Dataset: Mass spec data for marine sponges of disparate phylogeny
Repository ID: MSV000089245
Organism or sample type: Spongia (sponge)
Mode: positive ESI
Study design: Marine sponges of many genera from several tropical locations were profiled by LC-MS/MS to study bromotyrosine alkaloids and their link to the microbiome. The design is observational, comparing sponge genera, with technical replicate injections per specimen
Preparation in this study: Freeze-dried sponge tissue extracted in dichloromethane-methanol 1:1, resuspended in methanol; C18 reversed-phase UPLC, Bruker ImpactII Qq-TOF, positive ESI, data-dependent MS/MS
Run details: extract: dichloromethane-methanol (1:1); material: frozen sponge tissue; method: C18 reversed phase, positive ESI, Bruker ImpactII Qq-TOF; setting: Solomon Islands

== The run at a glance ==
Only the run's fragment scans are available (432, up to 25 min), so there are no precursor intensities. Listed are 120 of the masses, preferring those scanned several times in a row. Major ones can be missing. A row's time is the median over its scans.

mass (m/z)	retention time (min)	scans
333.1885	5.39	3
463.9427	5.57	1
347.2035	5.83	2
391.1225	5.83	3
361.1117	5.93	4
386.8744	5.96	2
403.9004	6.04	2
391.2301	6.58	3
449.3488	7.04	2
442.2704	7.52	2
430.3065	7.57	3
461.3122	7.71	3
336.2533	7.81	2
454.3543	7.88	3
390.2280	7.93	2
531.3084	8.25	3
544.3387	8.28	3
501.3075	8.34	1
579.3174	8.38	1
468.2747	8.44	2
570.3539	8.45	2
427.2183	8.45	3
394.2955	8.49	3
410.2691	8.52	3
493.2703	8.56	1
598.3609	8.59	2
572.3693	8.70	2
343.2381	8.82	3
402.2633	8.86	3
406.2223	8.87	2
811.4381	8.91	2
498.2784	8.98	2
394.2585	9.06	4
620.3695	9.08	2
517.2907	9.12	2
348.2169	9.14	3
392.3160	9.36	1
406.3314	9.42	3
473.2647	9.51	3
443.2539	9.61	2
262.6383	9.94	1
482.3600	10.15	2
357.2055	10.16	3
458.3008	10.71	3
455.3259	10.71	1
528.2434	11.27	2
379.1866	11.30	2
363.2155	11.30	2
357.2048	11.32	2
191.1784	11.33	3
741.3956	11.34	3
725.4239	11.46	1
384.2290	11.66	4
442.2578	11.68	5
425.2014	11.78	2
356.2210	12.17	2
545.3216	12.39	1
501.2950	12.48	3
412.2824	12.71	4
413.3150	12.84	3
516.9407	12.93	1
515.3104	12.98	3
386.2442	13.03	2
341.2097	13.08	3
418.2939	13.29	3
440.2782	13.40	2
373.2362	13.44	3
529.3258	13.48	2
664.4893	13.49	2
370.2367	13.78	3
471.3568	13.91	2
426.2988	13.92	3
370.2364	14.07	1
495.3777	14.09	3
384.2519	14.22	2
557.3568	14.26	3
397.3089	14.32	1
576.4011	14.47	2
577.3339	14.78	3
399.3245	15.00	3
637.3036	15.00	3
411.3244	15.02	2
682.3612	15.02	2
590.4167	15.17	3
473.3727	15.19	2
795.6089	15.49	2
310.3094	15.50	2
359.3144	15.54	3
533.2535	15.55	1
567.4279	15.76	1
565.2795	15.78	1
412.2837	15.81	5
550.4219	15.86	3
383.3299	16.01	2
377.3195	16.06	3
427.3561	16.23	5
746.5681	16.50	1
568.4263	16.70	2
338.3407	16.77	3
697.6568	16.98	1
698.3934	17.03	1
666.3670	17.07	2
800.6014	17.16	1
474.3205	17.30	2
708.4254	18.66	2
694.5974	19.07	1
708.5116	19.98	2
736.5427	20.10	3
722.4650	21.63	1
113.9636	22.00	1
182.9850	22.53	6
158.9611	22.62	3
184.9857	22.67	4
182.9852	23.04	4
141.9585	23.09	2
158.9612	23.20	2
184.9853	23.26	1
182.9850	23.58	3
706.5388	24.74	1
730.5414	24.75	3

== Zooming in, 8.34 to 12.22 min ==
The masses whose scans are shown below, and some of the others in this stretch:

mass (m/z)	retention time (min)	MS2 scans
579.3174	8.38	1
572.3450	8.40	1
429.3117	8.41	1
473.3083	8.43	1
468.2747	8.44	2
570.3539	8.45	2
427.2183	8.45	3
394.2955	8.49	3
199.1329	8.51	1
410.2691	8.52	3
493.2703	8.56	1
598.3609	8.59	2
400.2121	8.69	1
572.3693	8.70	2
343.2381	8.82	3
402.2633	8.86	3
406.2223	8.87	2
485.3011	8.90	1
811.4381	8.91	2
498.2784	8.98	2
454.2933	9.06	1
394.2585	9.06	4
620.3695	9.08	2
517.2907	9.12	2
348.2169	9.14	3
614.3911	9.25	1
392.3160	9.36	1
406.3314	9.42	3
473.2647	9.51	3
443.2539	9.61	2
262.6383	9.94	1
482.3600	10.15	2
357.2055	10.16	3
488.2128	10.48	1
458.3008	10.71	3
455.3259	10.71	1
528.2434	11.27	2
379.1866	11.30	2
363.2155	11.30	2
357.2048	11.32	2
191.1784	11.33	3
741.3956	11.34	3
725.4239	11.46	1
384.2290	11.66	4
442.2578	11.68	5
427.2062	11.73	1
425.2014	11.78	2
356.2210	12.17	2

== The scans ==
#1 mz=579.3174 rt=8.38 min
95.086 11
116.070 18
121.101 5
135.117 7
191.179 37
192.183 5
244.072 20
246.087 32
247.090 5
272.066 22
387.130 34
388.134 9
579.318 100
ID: Small ions: 116.070 C5H10NO2+, 95.086 C7H11+.

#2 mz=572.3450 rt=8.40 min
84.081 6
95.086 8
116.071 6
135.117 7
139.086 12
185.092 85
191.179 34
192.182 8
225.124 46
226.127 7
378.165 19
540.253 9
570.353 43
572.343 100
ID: Small ions: 116.071 C5H10NO2+, 95.086 C7H11+, 84.081 C5H10N+.

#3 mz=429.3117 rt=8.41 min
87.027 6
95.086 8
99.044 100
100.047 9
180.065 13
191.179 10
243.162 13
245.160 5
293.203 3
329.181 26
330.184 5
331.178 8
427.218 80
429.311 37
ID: Best ion formula, uncertain: C29H42NaO+. Another ion of the same compound would help confirm this. Some main peaks are unassigned, so the spectrum may be mixed.

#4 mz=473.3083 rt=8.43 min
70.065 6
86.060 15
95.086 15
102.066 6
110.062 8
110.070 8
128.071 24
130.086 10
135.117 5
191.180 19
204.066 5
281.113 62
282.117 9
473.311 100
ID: Small ions: 95.086 C7H11+, 86.060 C4H8NO+, 70.065 C4H8N+.

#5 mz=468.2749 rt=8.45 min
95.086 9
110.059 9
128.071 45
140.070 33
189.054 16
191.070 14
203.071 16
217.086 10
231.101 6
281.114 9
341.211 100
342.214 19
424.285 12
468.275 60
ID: Neutral losses: CO2 to 424.285. Best ion formula, uncertain: C26H39NNaO5+. Another ion of the same compound would help confirm this.

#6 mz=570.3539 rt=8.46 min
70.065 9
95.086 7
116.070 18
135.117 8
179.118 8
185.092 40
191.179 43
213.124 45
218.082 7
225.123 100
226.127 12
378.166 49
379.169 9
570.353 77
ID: Small ions: 116.070 C5H10NO2+, 95.086 C7H11+, 70.065 C4H8N+. Tentative formulas, best first: C32H48N3O6+, score 0.09.

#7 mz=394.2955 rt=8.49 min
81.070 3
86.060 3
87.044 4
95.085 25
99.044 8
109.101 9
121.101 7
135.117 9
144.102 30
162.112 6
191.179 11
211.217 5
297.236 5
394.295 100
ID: Fragment formulas: 162.112 C7H16NO3+, 144.102 C7H14NO2+, 109.101 C8H13+, 99.044 C5H7O2+, 95.085 C7H11+, 87.044 C4H7O2+. Best ion formula, uncertain: C23H40NO4+.

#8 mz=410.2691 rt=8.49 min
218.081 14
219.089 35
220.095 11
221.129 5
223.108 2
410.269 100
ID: Best ion formula, uncertain: C26H36NO3+. A better scan would help confirm this.

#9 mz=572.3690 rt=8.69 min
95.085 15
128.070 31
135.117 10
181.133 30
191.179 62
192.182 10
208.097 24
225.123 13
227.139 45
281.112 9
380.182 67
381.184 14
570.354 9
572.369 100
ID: Small ions: 95.085 C7H11+.

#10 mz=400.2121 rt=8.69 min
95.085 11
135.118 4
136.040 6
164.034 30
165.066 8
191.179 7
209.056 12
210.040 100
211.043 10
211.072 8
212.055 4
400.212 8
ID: Fragment formulas: 210.040 C9H8NO5+, 164.034 C8H6NO3+. Best ion formula, uncertain: C23H30NO5+.

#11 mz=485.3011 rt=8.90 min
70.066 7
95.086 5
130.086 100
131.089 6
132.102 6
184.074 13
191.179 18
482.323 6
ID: Fragment formulas: 132.102 C6H14NO2+, 130.086 C6H12NO2+, 95.086 C7H11+, 70.066 C4H8N+. Best ion formula, uncertain: C28H41N2O5+.
Possible structures for C28H40N2O5 [M+H]+ (probability):
  COC(=O)C1CCCN1C(=O)CON=C1C=CC2(C)C(=C1)CCC1C2CCC2(C)C1CCC2(C)O 0.46
  COC(=O)C1CCCN1C(=O)C(C)C(C=CC(C)=CC(C)C(Cc1ccccc1)OC)NC(C)=O 0.05
  something else 0.49

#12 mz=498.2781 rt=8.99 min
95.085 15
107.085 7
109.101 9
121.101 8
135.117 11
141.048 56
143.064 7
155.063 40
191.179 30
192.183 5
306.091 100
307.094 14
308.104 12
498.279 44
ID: Small ions: 109.101 C8H13+, 107.085 C8H11+, 95.085 C7H11+.

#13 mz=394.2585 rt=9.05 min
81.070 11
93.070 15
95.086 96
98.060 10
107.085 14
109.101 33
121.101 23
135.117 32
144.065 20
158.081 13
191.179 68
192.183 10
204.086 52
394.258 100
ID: Assigned product ions: 204.086 C8H14NO5+, 144.065 C6H10NO3+, 109.101 C8H13+, 95.086 C7H11+. Ion C22H36NO5+, likely [M+H]+ of C22H35NO5; structure open.

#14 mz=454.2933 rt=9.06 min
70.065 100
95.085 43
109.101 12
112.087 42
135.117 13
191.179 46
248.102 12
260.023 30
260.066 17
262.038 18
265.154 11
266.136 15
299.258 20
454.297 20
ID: Ion C21H45NO7P+, likely [M+H]+ of C21H44NO7P; structure open. Likely class: Glycerophospholipids. A better scan would help confirm this.
Possible structures for C21H44NO7P [M+H]+ (probability):
  CCC(C)CCCCCCCCCCC(=O)OCC(O)COP(=O)(O)OCCNC 0.30
  CCCCCCCCCCCCCCC(=O)OCC(O)COP(=O)(O)OCCNC (in silico) 0.12
  something else 0.58

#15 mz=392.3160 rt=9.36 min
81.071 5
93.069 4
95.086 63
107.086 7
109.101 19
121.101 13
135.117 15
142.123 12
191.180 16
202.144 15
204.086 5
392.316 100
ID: Assigned ions: 202.144 C10H20NO3+, 109.101 C8H13+, 95.086 C7H11+. Ion formula C24H42NO3+; adduct and structure open.
Possible structures for C24H41NO3 [M+H]+ (probability):
  CCCCCC1OCC2(COC(=O)NC3CCCCC3)C(C)C=C(C)C1C2C 0.16
  something else 0.84

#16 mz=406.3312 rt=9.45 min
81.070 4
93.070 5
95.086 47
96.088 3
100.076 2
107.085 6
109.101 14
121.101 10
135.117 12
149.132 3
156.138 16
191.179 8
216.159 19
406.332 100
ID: Fragment formulas: 216.159 C11H22NO3+, 156.138 C9H18NO+, 109.101 C8H13+, 107.085 C8H11+, 95.086 C7H11+, 93.070 C7H9+. Ion formula C25H44NO3+; adduct and structure open.

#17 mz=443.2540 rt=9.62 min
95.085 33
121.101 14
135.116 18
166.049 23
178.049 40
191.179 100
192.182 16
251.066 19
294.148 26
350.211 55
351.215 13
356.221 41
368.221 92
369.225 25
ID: Neutral losses: C2H5NO2 to 368.221. Small ions: 95.085 C7H11+.

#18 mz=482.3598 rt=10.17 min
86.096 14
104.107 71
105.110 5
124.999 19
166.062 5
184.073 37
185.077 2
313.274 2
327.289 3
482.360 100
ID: Characteristic ions: 184.073 phosphocholine head group, 104.107 choline. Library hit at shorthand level: LPC O-16:0 | C24H52NO6P | [M+H]+. Branching and the place of the chain on the backbone are not determined. Compound class: ether lysophosphatidylcholine.

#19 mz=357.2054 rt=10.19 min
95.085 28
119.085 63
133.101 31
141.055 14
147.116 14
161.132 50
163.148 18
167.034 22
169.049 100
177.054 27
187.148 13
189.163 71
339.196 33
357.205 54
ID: Assigned ions: 339.196 C22H27O3+, 189.163 C14H21+, 169.049 C8H9O4+, 161.132 C12H17+, 133.101 C10H13+, 119.085 C9H11+. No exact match. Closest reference: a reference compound, COC1=CC(=O)C2=C(CC3(C)C(C)CCC4C(C)(C)CCCC43O2)C1=O ([M+H]+ 359.2217), shifted by -2.0157 (-H2). (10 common, 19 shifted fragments) So [M+H]+ of C22H28O4. Probably two fewer hydrogens (one more ring or double bond); the site is not known. Treat the relationship as a lead only.

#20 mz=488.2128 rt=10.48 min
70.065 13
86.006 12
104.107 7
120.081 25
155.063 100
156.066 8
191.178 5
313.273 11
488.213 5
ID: Fragment formulas: 120.081 C8H10N+, 86.006 C3H4NS+, 70.065 C4H8N+. Ion C26H35ClN3O2S+, likely [M+H]+ of C26H34ClN3O2S; structure open. Likely class: Carboxylic acids and derivatives.

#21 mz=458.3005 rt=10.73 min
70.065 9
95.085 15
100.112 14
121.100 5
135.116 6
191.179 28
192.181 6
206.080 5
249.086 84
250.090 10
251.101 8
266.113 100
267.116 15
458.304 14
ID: Small ions: 100.112 C6H14N+, 95.085 C7H11+, 70.065 C4H8N+.

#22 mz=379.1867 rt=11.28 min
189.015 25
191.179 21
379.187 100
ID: Ion C22H28NaO4+, likely [M+Na]+ of C22H28O4; structure open. Another ion of the same compound would help confirm this.

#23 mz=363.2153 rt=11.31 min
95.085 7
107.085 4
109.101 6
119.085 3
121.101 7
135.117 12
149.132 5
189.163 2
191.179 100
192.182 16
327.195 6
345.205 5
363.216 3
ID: Assigned product ions: 345.205 C21H29O4+, 327.195 C21H27O3+, 149.132 C11H17+, 109.101 C8H13+, 95.085 C7H11+. Ion C21H31O5+, likely [M+H]+ of C21H30O5; structure open.

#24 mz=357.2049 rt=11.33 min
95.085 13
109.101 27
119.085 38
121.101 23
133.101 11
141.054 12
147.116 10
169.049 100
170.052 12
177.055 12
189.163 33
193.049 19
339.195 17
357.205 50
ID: Appears at about the same time as scan 22, and together they fit one molecule, C22H28O4, as [M+Na]+ there and [M+H]+ here. The ion is then C22H29O4+.

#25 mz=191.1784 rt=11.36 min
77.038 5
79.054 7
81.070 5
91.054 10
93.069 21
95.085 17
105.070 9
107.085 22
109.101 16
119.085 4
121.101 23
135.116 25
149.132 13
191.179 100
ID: Peaks explained: 109.101 C8H13+, 107.085 C8H11+, 95.085 C7H11+, 93.069 C7H9+. Ion formula C14H23+; adduct and structure open.

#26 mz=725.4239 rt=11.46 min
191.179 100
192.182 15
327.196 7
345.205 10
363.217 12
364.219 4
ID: Best ion formula, uncertain: C42H61O10+. A better scan would help confirm this.

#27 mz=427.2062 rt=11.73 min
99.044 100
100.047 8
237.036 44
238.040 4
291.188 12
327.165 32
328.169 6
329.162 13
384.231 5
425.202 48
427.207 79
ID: Ion C23H32NaO6+, likely [M+Na]+ of C23H32O6; structure open. Another ion of the same compound would help confirm this.

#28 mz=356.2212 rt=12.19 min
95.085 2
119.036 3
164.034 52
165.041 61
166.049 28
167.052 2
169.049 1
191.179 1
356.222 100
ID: Ion formula C22H30NO3+; adduct and structure open. Likely class: Benzoxazoles.

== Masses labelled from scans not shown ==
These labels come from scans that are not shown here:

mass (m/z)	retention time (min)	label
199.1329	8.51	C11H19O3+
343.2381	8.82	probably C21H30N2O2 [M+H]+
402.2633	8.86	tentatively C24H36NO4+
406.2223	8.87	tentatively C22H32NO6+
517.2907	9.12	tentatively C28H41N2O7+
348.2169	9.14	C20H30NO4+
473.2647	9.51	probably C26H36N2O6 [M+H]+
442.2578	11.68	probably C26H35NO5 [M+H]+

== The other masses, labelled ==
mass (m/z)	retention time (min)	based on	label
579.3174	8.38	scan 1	unlabelled
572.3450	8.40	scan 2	unlabelled
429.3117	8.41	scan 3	tentatively C29H42NaO+ (the spectrum may be mixed)
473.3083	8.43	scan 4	unlabelled
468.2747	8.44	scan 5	tentatively C26H39NNaO5+
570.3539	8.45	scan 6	unlabelled
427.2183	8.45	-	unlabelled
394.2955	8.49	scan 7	tentatively C23H40NO4+
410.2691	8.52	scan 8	tentatively C26H36NO3+
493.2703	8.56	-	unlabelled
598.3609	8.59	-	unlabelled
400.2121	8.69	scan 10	tentatively C23H30NO5+
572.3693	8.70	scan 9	unlabelled
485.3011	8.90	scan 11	tentatively C28H41N2O5+
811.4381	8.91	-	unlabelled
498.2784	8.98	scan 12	unlabelled
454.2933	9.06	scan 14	probably C21H44NO7P [M+H]+
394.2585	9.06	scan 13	probably C22H35NO5 [M+H]+
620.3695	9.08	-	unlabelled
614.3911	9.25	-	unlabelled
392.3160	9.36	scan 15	C24H42NO3+
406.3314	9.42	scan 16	C25H44NO3+
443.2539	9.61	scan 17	unlabelled
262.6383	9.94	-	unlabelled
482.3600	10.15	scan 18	putatively LPC O-16:0, C24H52NO6P [M+H]+
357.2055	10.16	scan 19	probably C22H28O4 [M+H]+
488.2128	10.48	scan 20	probably C26H34ClN3O2S [M+H]+
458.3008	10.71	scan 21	unlabelled
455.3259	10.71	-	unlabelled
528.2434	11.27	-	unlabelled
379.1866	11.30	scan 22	probably C22H28O4 [M+Na]+
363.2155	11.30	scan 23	probably C21H30O5 [M+H]+
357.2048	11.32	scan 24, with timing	probably [M+H]+ of the molecule that gives 379.1866 (C22H28O4)
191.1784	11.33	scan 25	C14H23+
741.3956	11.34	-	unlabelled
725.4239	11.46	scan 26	tentatively C42H61O10+
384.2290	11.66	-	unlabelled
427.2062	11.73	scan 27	probably C23H32O6 [M+Na]+
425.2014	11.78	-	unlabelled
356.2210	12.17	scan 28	C22H30NO3+

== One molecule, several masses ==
- At 11.30 min, 2 masses probably come from one molecule, C22H28O4: 379.1866 [M+Na]+ and 357.2048 [M+H]+.